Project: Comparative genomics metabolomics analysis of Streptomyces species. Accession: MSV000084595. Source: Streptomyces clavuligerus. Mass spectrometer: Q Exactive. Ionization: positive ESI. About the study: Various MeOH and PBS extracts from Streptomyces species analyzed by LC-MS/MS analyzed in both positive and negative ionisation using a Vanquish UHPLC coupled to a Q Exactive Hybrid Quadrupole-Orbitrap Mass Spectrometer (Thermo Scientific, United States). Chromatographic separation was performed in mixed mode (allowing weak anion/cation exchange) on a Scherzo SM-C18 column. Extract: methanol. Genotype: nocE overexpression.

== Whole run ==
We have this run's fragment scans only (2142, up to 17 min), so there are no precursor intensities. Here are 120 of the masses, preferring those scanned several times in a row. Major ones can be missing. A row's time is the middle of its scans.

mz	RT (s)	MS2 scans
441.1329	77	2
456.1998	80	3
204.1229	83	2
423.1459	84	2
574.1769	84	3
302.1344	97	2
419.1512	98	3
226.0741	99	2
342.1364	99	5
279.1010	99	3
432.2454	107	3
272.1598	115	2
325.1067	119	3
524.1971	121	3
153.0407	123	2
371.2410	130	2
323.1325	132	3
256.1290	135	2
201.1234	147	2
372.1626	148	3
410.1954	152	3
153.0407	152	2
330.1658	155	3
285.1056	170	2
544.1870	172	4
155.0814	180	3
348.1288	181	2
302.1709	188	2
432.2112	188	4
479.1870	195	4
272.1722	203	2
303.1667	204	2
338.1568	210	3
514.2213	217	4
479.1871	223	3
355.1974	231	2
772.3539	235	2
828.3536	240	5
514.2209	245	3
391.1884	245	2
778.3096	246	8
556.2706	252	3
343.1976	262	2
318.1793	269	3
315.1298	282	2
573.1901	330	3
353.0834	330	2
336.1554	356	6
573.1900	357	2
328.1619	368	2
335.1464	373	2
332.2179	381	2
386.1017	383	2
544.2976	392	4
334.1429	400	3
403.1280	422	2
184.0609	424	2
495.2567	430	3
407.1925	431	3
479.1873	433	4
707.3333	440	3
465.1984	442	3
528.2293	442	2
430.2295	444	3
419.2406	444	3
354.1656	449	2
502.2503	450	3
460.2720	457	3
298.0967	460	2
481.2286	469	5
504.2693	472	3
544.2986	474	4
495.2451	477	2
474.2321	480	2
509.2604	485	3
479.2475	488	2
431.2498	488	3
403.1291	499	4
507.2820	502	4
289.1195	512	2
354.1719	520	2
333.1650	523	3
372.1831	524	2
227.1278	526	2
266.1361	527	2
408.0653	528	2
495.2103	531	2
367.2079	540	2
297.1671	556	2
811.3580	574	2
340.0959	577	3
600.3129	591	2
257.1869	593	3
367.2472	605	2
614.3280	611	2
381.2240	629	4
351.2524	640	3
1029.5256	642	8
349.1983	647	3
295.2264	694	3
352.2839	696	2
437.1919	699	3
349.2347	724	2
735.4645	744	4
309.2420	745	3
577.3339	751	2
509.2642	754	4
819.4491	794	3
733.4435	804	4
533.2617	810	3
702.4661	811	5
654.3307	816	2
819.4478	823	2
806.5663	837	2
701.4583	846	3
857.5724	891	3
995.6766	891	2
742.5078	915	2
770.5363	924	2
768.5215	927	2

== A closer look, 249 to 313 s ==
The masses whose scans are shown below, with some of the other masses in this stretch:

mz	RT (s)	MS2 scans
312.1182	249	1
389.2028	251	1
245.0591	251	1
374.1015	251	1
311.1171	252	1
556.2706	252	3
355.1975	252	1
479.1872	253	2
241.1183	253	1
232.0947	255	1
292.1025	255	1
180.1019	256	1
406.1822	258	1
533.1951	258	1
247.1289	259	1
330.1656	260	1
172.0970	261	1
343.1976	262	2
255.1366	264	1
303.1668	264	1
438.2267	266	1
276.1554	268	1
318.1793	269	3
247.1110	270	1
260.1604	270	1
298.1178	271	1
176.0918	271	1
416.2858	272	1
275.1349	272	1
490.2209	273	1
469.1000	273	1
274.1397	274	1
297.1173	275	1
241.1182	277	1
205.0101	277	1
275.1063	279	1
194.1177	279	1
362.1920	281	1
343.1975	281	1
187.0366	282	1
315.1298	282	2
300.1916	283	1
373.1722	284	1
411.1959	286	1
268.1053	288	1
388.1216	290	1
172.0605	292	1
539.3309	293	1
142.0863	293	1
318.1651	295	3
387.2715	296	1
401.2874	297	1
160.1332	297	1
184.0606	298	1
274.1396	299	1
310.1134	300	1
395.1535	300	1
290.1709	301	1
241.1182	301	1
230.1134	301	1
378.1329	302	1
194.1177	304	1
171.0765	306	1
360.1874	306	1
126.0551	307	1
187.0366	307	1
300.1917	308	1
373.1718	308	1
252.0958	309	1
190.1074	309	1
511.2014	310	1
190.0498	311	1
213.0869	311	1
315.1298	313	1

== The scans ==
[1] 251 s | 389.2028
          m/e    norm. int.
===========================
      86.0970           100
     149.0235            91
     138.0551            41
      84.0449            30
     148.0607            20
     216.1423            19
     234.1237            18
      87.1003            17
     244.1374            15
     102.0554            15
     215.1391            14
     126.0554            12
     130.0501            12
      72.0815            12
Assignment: Ion formula probably C16H29N4O7+.
Peak assignments: 215.1391: C10H19N2O3+ | 149.0235: C8H5O3+ | 148.0607: C5H10NO4+ | 138.0551: C7H8NO2+ | 130.0501: C5H8NO3+ | 126.0554: C6H8NO2+ | 102.0554: C4H8NO2+ | 86.0970: C5H12N+ | 84.0449: C4H6NO+ | 72.0815: C4H10N+
Ranked candidates for C16H28N4O7 [M+H]+: 14% Ile-Glu-Gln, CCC(C)C(N)C(=O)NC(CCC(=O)O)C(=O)NC(CCC(N)=O)C(=O)O | 11% Glu-Ile-Gln, CCC(C)C(NC(=O)C(N)CCC(=O)O)C(=O)NC(CCC(N)=O)C(=O)O | 7% Gln-Ile-Glu, CCC(C)C(NC(=O)C(N)CCC(N)=O)C(=O)NC(CCC(=O)O)C(=O)O | 6% Leu-Glu-Gln, CC(C)CC(N)C(=O)NC(CCC(=O)O)C(=O)NC(CCC(N)=O)C(=O)O | 4% Leu-Gln-Glu, CC(C)CC(N)C(=O)NC(CCC(N)=O)C(=O)NC(CCC(=O)O)C(=O)O | 58% other

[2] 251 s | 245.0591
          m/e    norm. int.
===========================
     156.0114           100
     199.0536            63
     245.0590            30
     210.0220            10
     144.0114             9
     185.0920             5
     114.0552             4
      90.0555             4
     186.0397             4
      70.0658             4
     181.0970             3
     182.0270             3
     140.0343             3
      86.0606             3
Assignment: Ion C9H13N2O4S+, likely [M+H]+ of C9H12N2O4S; structure open. Class: Carboxylic acids and derivatives.
Peak assignments: 245.0590: precursor | 210.0220: C9H8NO3S+ loss of H2O + NH3 | 199.0536: C8H11N2O2S+ loss of CH2O2 | 185.0920: C8H13N2O3+ loss of COS | 156.0114: C6H6NO2S+ loss of C3H7NO2 | 144.0114: C5H6NO2S+ | 114.0552: C5H8NO2+ | 90.0555: C3H8NO2+ | 70.0658: C4H8N+

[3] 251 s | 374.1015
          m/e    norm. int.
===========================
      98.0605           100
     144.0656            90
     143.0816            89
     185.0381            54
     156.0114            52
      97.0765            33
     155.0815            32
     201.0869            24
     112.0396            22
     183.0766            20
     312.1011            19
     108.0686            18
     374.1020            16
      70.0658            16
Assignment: Tentatively Deacetylcephalosporin C, NC(CCCC(=O)NC1C(=O)N2C(C(=O)O)=C(CO)CSC12)C(=O)O or a related isomer (C14H19N3O7S, [M+H]+). Class: Lactams.
Peak assignments: 374.1020: precursor | 312.1011: C13H18N3O4S+ loss of CH2O3 | 201.0869: C8H13N2O4+ | 185.0381: C7H9N2O2S+ | 183.0766: C8H11N2O3+ | 156.0114: C6H6NO2S+ | 155.0815: C7H11N2O2+ | 144.0656: C6H10NO3+ | 143.0816: C6H11N2O2+ | 112.0396: C5H6NO2+ | 108.0686: C6H8N2+• | 98.0605: C5H8NO+ | 97.0765: C5H9N2+ | 70.0658: C4H8N+
Ranked candidates for C14H19N3O7S [M+H]+: 23% Deacetylcephalosporin C, NC(CCCC(=O)NC1C(=O)N2C(C(=O)O)=C(CO)CSC12)C(=O)O | 4% C=C1CSC(C(NC(=O)CCCC(N)C(=O)O)C(=O)O)N=C1C(=O)O | 73% other

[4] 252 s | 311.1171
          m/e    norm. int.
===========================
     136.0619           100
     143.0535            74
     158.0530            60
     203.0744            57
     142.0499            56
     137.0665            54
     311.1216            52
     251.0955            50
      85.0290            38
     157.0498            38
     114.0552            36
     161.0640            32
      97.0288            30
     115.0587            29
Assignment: Neutral losses: C2H4O2 to 251.0955. By mass alone: 142.0499 C6H8NO3+, 114.0552 C5H8NO2+, 97.0288 C5H5O2+, 85.0290 C4H5O2+. No formula scored well. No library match.

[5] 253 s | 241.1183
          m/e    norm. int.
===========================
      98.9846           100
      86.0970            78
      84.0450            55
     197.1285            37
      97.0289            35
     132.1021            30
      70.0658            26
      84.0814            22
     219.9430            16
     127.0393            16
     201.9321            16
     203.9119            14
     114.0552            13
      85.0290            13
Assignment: Ion formula C11H17N2O4+; adduct and structure open.
Peak assignments: 197.1285: C10H17N2O2+ loss of CO2 | 132.1021: C6H14NO2+ | 127.0393: C6H7O3+ | 114.0552: C5H8NO2+ | 97.0289: C5H5O2+ | 86.0970: C5H12N+ | 85.0290: C4H5O2+ | 84.0814: C5H10N+ | 84.0450: C4H6NO+ | 70.0658: C4H8N+

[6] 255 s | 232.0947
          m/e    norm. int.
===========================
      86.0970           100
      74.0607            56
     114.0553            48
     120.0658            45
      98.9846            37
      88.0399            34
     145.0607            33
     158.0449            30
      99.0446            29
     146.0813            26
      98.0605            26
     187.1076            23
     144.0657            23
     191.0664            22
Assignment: By mass alone: 146.0813 C6H12NO3+, 145.0607 C5H9N2O3+, 144.0657 C6H10NO3+, 120.0658 C4H10NO3+, 114.0553 C5H8NO2+, 99.0446 C5H7O2+, 98.0605 C5H8NO+, 88.0399 C3H6NO2+, 86.0970 C5H12N+, 74.0607 C3H8NO+. Possible markers: 86.0970 (leucine or isoleucine immonium). No formula scored well. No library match.

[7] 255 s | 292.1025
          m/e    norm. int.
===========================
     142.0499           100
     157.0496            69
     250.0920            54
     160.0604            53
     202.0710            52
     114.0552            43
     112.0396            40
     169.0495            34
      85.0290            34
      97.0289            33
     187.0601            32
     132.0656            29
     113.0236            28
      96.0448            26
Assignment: Ion formula C11H18NO8+; adduct and structure open.
Peak assignments: 250.0920: C9H16NO7+ loss of C2H2O | 202.0710: C8H12NO5+ loss of C3H6O3 | 187.0601: C8H11O5+ | 169.0495: C8H9O4+ | 160.0604: C6H10NO4+ | 157.0496: C7H9O4+ | 142.0499: C6H8NO3+ | 132.0656: C5H10NO3+ | 114.0552: C5H8NO2+ | 113.0236: C5H5O3+ | 112.0396: C5H6NO2+ | 97.0289: C5H5O2+ | 96.0448: C5H6NO+ | 85.0290: C4H5O2+

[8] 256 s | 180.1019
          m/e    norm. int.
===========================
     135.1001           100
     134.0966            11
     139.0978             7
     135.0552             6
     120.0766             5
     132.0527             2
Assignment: Ion C10H14NO2+, likely [M+H]+ of C10H13NO2; structure open. Much of the strong signal is not assigned to this ion.

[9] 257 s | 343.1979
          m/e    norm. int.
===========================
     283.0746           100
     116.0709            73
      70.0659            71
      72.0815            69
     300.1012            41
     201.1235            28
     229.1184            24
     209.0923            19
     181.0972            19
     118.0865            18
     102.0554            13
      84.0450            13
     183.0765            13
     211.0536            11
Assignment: Ion C15H27N4O5+, likely [M+H]+ of C15H26N4O5; structure open.
Peak assignments: 229.1184: C10H17N2O4+ | 209.0923: C10H13N2O3+ | 201.1235: C9H17N2O3+ | 183.0765: C8H11N2O3+ | 181.0972: C9H13N2O2+ | 118.0865: C5H12NO2+ | 116.0709: C5H10NO2+ | 102.0554: C4H8NO2+ | 84.0450: C4H6NO+ | 72.0815: C4H10N+ | 70.0659: C4H8N+

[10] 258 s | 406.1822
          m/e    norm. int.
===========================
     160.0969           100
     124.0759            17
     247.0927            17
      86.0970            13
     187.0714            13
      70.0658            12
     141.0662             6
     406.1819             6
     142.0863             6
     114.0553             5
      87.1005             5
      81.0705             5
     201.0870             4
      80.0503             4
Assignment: By mass alone: 160.0969 C7H14NO3+, 142.0863 C7H12NO2+, 141.0662 C6H9N2O2+, 124.0759 C7H10NO+, 114.0553 C5H8NO2+, 86.0970 C5H12N+, 70.0658 C4H8N+. Tentative formulas, best first: C16H28N3O9+, score 0.38. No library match.

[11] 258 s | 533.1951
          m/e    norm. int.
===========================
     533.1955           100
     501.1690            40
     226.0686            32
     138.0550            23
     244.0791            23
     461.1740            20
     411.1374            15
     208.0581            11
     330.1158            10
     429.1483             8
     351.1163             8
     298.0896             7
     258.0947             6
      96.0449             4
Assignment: Ion C20H34N2NaO13+, likely [M+Na]+ of C20H34N2O13; structure open.
Peak assignments: 533.1955: precursor | 501.1690: C19H30N2NaO12+ loss of CH4O | 461.1740: C17H30N2NaO11+ loss of C3H4O2 | 429.1483: C16H26N2NaO10+ | 411.1374: C16H24N2NaO9+ | 351.1163: C14H20N2NaO7+ | 330.1158: C12H21NNaO8+ | 298.0896: C11H17NNaO7+ | 258.0947: C9H17NNaO6+ | 244.0791: C8H15NNaO6+ | 226.0686: C8H13NNaO5+ | 208.0581: C8H11NNaO4+ | 138.0550: C7H8NO2+ | 96.0449: C5H6NO+
Ranked candidates for C20H34N2O13 [M+Na]+: 18% COC1OC(CO)C(OC2OC(CO)C(O)C(O)C2NC(C)=O)C(OC(C)C(=O)O)C1NC(C)=O (in silico) | 82% other

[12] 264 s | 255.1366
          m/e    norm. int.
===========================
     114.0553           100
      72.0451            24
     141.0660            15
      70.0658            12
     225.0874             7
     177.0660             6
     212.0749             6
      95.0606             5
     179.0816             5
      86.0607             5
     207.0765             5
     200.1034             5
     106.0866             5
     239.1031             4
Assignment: By mass alone: 95.0606 C5H7N2+, 86.0607 C4H8NO+, 72.0451 C3H6NO+, 70.0658 C4H8N+. No formula scored well. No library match.

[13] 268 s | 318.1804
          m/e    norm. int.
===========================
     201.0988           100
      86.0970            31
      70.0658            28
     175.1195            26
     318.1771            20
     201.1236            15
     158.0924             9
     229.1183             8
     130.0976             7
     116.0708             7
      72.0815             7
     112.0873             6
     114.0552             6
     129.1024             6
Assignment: By mass alone: 158.0924 C6H12N3O2+, 130.0976 C5H12N3O+, 129.1024 C6H13N2O+, 116.0708 C5H10NO2+, 114.0552 C5H8NO2+, 112.0873 C5H10N3+, 86.0970 C5H12N+. Possible markers: 86.0970 (leucine or isoleucine immonium). No formula scored well. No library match.

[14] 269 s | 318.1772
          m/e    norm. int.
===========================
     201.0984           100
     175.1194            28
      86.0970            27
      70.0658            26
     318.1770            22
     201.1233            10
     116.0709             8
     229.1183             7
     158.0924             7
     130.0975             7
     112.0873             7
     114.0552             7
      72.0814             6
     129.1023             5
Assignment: Tentative formulas, best first: C12H24N5O5+, score 0.52. Top candidate: [M+H]+ of C12H23N5O5. Assuming C12H24N5O5+: assigned ions: 229.1183 C10H17N2O4+, 201.1233 C9H17N2O3+, 201.0984 C7H13N4O3+, 175.1194 C6H15N4O2+, 158.0924 C6H12N3O2+, 130.0975 C5H12N3O+, 129.1023 C6H13N2O+, 116.0709 C5H10NO2+, 114.0552 C5H8NO2+, 112.0873 C5H10N3+, 86.0970 C5H12N+, 72.0814 C4H10N+, 70.0658 C4H8N+. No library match.

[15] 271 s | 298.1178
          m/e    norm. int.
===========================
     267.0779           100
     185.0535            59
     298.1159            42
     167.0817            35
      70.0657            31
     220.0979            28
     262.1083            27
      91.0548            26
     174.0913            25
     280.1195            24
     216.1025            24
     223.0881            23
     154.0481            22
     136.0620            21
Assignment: By mass alone: 167.0817 C8H11N2O2+, 136.0620 C5H6N5+, 91.0548 C7H7+, 70.0657 C4H8N+. Possible markers: 136.0620 (protonated adenine), 91.0548 (benzyl or tropylium), 70.0657 (proline immonium). No formula scored well. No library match.

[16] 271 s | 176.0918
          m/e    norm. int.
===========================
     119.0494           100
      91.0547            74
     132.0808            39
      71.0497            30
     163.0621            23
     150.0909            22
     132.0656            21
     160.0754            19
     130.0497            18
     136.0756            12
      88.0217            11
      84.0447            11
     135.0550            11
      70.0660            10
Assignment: Ion C7H14NO4+, likely [M+H]+ of C7H13NO4; structure open. Much of the strong signal is not assigned to this ion.

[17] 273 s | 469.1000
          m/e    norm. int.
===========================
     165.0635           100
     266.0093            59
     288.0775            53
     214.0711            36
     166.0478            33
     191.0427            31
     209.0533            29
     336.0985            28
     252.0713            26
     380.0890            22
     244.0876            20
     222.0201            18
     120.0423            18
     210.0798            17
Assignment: [M+Na]+ of C16H22N4O9S; probably Cephamycin C, COC1(NC(=O)CCCC(N)C(=O)O)C(=O)N2C(C(=O)O)=C(COC(N)=O)CSC21 or a near isomer.
Peak assignments: 380.0890: C14H19N3NaO6S+ loss of C2H3NO3 | 336.0985: C13H19N3NaO4S+ | 288.0775: C12H15N3NaO2S+ | 252.0713: C8H14NO8+ | 222.0201: C8H9NNaO3S+ | 214.0711: C9H12NO5+ | 210.0798: C7H16NO4S+ | 209.0533: C7H10N2NaO4+ | 191.0427: C7H8N2NaO3+ | 166.0478: C6H9NNaO3+ | 165.0635: C6H10N2NaO2+ | 120.0423: C5H7NNaO+
Ranked candidates for C16H22N4O9S [M+Na]+: 21% Cephamycin C, COC1(NC(=O)CCCC(N)C(=O)O)C(=O)N2C(C(=O)O)=C(COC(N)=O)CSC21 | 4% COC1C(=O)N2C(C(=O)O)=C(COC(N)=O)C(NC(=O)CCCC(N)C(=O)O)SC12 | 75% other

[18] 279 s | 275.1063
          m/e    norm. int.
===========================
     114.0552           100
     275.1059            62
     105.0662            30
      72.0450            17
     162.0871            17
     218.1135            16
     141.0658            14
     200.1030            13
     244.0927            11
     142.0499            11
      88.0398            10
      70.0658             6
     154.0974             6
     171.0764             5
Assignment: By mass alone: 171.0764 C7H11N2O3+, 142.0499 C6H8NO3+, 141.0658 C6H9N2O2+, 114.0552 C5H8NO2+, 105.0662 C3H9N2O2+, 88.0398 C3H6NO2+, 72.0450 C3H6NO+, 70.0658 C4H8N+. No formula scored well. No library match.

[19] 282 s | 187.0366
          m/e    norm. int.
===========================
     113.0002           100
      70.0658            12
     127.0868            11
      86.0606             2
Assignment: No formula scored well. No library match.

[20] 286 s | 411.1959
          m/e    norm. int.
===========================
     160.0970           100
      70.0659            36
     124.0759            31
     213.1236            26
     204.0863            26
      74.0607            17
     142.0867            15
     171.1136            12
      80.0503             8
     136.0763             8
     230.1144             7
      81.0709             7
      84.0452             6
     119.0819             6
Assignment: By mass alone: 171.1136 C8H15N2O2+, 160.0970 C7H14NO3+, 142.0867 C7H12NO2+, 136.0763 C8H10NO+, 124.0759 C7H10NO+, 119.0819 C4H11N2O2+, 74.0607 C3H8NO+. No formula scored well. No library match.

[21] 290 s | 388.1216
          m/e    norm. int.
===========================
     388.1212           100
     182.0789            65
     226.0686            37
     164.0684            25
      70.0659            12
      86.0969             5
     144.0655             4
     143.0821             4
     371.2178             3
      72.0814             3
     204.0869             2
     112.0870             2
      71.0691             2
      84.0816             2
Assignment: Ion C14H23NNaO10+, likely [M+Na]+ of C14H23NO10; structure open.
Peak assignments: 388.1212: precursor | 226.0686: C8H13NNaO5+ | 182.0789: C7H13NNaO3+ | 164.0684: C7H11NNaO2+ | 144.0655: C6H10NO3+ | 86.0969: C5H12N+ | 70.0659: C4H8N+

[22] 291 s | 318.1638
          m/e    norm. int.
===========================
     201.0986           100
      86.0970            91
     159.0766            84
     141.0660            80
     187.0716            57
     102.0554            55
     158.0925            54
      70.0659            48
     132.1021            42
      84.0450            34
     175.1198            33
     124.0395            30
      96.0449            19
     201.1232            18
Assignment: By mass alone: 132.1021 C6H14NO2+, 102.0554 C4H8NO2+, 96.0449 C5H6NO+, 86.0970 C5H12N+, 84.0450 C4H6NO+. Possible markers: 86.0970 (leucine or isoleucine immonium), 84.0450 (glutamate or glutamine fragment). No formula scored well. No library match.

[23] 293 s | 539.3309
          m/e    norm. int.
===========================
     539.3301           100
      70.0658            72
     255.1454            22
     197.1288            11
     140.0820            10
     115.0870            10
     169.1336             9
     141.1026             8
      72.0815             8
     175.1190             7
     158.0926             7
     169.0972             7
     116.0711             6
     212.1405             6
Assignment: By mass alone: 169.1336 C9H17N2O+, 169.0972 C8H13N2O2+, 158.0926 C6H12N3O2+, 141.1026 C7H13N2O+, 140.0820 C6H10N3O+, 116.0711 C5H10NO2+, 115.0870 C5H11N2O+, 70.0658 C4H8N+. Possible markers: 70.0658 (proline immonium). No formula scored well. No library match.

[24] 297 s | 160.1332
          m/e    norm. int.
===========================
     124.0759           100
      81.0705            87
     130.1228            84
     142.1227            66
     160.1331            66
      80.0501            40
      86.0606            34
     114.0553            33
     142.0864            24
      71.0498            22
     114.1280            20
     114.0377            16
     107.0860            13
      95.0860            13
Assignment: Ion formula C8H18NO2+; adduct and structure open.
Peak assignments: 160.1331: precursor | 142.1227: C8H16NO+ loss of H2O | 130.1228: C7H16NO+ loss of CH2O | 114.1280: C7H16N+ loss of CH2O2 | 107.0860: C8H11+ loss of 2 H2O + NH3 | 95.0860: C7H11+ | 86.0606: C4H8NO+ loss of C4H10O | 81.0705: C6H9+ | 80.0501: C5H6N+ | 71.0498: C4H7O+ loss of C4H11NO

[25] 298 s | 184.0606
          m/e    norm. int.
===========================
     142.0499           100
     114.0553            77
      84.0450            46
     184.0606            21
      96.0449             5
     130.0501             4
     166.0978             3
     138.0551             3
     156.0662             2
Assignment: Tentatively 1-(2-carboxyethyl)-5-oxopyrrolidine-2-carboxylic acid, O=C(O)CCN1C(=O)CCC1C(=O)O (C8H11NO5, [M+H-H2O]+). Class: Carboxylic acids and derivatives.
Peak assignments: 184.0606: precursor | 142.0499: C6H8NO3+ loss of C2H2O | 130.0501: C5H8NO3+ loss of C3H2O | 114.0553: C5H8NO2+ loss of C3H2O2 | 96.0449: C5H6NO+ loss of C3H4O3 | 84.0450: C4H6NO+
Ranked candidates: 53% 1-(2-carboxyethyl)-5-oxopyrrolidine-2-carboxylic acid, O=C(O)CCN1C(=O)CCC1C(=O)O as [M+H-H2O]+ | 4% 2-(1-carboxyethylamino)pentanedioic acid, CC(NC(CCC(=O)O)C(=O)O)C(=O)O as [M+H-2H2O]+ | 43% other

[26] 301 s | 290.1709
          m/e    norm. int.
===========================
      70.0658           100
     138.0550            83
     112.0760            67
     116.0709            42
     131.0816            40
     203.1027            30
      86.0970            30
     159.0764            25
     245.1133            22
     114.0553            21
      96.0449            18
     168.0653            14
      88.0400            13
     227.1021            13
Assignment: Ion formula probably C12H24N3O5+.
Peak assignments: 245.1133: C10H17N2O5+ loss of C2H7N | 227.1021: C10H15N2O4+ | 203.1027: C8H15N2O4+ loss of C4H9NO | 159.0764: C6H11N2O3+ | 138.0550: C7H8NO2+ | 131.0816: C5H11N2O2+ | 116.0709: C5H10NO2+ | 114.0553: C5H8NO2+ | 112.0760: C6H10NO+ | 96.0449: C5H6NO+ | 88.0400: C3H6NO2+ | 86.0970: C5H12N+ | 70.0658: C4H8N+

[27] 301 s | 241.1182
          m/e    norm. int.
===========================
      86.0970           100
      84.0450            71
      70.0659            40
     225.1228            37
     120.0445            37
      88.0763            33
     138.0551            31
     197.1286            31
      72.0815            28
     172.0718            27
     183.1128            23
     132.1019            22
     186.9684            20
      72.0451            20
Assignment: Ion formula probably C11H17N2O4+.
Peak assignments: 197.1286: C10H17N2O2+ loss of CO2 | 183.1128: C9H15N2O2+ loss of C2H2O2 | 138.0551: C7H8NO2+ | 132.1019: C6H14NO2+ | 120.0445: C7H6NO+ | 88.0763: C4H10NO+ | 86.0970: C5H12N+ | 84.0450: C4H6NO+ | 72.0815: C4H10N+ | 72.0451: C3H6NO+ | 70.0659: C4H8N+

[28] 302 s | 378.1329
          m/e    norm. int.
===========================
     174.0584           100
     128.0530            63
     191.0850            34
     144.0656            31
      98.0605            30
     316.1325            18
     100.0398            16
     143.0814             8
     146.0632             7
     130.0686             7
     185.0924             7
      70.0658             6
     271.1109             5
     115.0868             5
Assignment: Tentative formulas, best first: C14H24N3O7S+, score 0.52. Top candidate: [M+H]+ of C14H23N3O7S. Assuming C14H24N3O7S+: fragments: 316.1325 C13H22N3O4S+, 271.1109 C12H19N2O3S+, 191.0850 C7H15N2O2S+, 185.0924 C8H13N2O3+, 174.0584 C7H12NO2S+, 146.0632 C6H12NOS+, 144.0656 C6H10NO3+, 143.0814 C6H11N2O2+, 130.0686 C6H12NS+, 128.0530 C6H10NS+, 115.0868 C5H11N2O+, 100.0398 C4H6NO2+, 98.0605 C5H8NO+, 70.0658 C4H8N+. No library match.

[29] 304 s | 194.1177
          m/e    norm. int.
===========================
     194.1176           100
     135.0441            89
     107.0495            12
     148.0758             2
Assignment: Tentatively (4-carboxyphenyl)methyl-trimethylazanium, C[N+](C)(C)Cc1ccc(C(=O)O)cc1 or a related isomer (C11H16NO2, [M]+).
Peak assignments: 194.1176: precursor | 135.0441: C8H7O2+ loss of C3H9N | 107.0495: C7H7O+ loss of C4H9NO
Ranked candidates for C11H16NO2 [M]+: 34% (4-carboxyphenyl)methyl-trimethylazanium, C[N+](C)(C)Cc1ccc(C(=O)O)cc1 | 6% (3-carboxyphenyl)methyl-trimethylazanium, C[N+](C)(C)Cc1cccc(C(=O)O)c1 | 60% other

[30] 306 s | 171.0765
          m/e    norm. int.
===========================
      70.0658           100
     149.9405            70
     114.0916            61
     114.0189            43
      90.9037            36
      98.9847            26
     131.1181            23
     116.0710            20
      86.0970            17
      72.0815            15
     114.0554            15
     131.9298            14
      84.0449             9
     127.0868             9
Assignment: Ion formula probably C7H11N2O3+. Much of the strong signal is not assigned to this ion.

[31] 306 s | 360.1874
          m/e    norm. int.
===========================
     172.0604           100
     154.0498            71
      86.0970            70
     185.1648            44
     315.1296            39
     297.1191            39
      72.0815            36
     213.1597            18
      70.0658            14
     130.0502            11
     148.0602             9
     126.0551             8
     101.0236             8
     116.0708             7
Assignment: Neutral losses: C2H7N to 315.1296. By mass alone: 154.0498 C7H8NO3+, 130.0502 C5H8NO3+, 126.0551 C6H8NO2+, 116.0708 C5H10NO2+, 101.0236 C4H5O3+, 86.0970 C5H12N+, 72.0815 C4H10N+, 70.0658 C4H8N+. Possible markers: 86.0970 (leucine or isoleucine immonium). No formula scored well. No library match.

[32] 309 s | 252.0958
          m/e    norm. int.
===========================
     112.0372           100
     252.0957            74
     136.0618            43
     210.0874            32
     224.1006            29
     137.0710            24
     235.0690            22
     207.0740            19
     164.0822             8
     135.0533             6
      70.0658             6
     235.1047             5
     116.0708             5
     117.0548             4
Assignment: Neutral losses: NH3 to 235.0690, CO to 224.1006, CH3NO to 207.0740. By mass alone: 137.0710 C7H9N2O+, 136.0618 C5H6N5+, 70.0658 C4H8N+. Possible markers: 136.0618 (protonated adenine). No formula scored well. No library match.

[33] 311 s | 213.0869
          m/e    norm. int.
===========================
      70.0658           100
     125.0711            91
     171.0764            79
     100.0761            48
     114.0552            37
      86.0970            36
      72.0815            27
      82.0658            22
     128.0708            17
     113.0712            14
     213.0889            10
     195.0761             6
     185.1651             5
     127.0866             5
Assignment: Ion C9H13N2O4+, likely [M+H]+ of C9H12N2O4; structure open. Class: Carboxylic acids and derivatives.
Peak assignments: 213.0889: precursor | 195.0761: C9H11N2O3+ loss of H2O | 171.0764: C7H11N2O3+ loss of C2H2O | 128.0708: C6H10NO2+ loss of C3H3NO2 | 127.0866: C6H11N2O+ loss of C3H2O3 | 125.0711: C6H9N2O+ loss of C3H4O3 | 114.0552: C5H8NO2+ loss of C4H5NO2 | 113.0712: C5H9N2O+ | 100.0761: C5H10NO+ | 82.0658: C5H8N+ | 72.0815: C4H10N+ | 70.0658: C4H8N+

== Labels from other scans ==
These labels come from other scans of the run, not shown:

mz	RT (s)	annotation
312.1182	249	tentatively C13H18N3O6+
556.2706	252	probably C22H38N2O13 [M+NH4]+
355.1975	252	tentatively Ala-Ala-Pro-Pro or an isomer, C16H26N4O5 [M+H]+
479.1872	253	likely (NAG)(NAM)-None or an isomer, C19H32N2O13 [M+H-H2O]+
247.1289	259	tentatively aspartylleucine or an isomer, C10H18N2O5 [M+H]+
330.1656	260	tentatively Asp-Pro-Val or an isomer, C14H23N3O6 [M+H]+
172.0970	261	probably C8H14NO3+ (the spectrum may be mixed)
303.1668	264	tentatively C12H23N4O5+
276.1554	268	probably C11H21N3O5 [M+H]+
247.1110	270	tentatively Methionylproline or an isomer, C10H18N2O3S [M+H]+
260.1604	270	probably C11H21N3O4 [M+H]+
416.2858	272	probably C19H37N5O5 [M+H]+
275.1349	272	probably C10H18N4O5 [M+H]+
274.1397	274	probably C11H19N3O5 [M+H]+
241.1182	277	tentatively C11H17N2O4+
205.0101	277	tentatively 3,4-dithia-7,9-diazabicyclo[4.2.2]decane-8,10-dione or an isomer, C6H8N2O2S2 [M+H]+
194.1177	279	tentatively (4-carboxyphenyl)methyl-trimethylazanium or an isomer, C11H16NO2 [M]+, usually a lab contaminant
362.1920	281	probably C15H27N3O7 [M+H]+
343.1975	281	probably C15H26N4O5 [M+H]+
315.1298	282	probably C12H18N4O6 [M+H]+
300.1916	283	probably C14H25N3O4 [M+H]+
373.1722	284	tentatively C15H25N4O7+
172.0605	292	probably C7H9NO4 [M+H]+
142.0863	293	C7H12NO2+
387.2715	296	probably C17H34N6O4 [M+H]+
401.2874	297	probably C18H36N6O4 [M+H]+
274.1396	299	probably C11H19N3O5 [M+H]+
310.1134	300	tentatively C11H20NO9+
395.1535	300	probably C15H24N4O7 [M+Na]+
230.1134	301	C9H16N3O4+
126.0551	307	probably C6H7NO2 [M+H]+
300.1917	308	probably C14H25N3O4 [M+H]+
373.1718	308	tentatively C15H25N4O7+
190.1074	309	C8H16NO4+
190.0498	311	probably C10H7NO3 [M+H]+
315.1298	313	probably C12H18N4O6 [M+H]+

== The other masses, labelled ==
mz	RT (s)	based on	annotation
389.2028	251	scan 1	tentatively C16H29N4O7+
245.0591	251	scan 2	probably C9H12N2O4S [M+H]+
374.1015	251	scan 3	tentatively Deacetylcephalosporin C or an isomer, C14H19N3O7S [M+H]+
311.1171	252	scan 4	unknown
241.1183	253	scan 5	C11H17N2O4+
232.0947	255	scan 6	unknown
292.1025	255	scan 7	C11H18NO8+
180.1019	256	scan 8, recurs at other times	probably C10H13NO2 [M+H]+ (the spectrum may be mixed) (perhaps background, or a peak's tail)
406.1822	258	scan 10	unknown
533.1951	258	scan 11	probably C20H34N2O13 [M+Na]+
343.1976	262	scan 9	probably C15H26N4O5 [M+H]+
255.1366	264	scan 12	unknown
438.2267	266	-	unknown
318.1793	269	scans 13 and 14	unknown
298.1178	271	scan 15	unknown
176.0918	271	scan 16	probably C7H13NO4 [M+H]+ (the spectrum may be mixed)
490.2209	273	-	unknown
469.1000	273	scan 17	likely Cephamycin C or an isomer, C16H22N4O9S [M+Na]+
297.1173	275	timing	probably [M+Na]+ of the molecule that gives 275.1349 (C10H18N4O5)
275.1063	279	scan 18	unknown
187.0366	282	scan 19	unknown
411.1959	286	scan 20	unknown
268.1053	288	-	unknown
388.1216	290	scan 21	probably C14H23NO10 [M+Na]+
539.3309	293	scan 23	unknown
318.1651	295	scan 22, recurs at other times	unknown (perhaps background, or a peak's tail)
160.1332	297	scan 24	C8H18NO2+
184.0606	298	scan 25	tentatively 1-(2-carboxyethyl)-5-oxopyrrolidine-2-carboxylic acid, C8H11NO5 [M+H-H2O]+
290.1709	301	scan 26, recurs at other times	tentatively C12H24N3O5+ (perhaps background, or a peak's tail)
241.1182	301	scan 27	tentatively C11H17N2O4+
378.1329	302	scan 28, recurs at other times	unknown (perhaps background, or a peak's tail)
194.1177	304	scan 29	tentatively (4-carboxyphenyl)methyl-trimethylazanium or an isomer, C11H16NO2 [M]+, usually a lab contaminant
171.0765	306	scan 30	tentatively C7H11N2O3+ (the spectrum may be mixed)
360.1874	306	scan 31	unknown
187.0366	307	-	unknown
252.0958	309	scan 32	unknown
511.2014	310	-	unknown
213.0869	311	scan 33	probably C9H12N2O4 [M+H]+

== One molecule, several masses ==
- At 272 s, 2 masses probably come from one molecule, C10H18N4O5: 275.1349 [M+H]+ and 297.1173 [M+Na]+.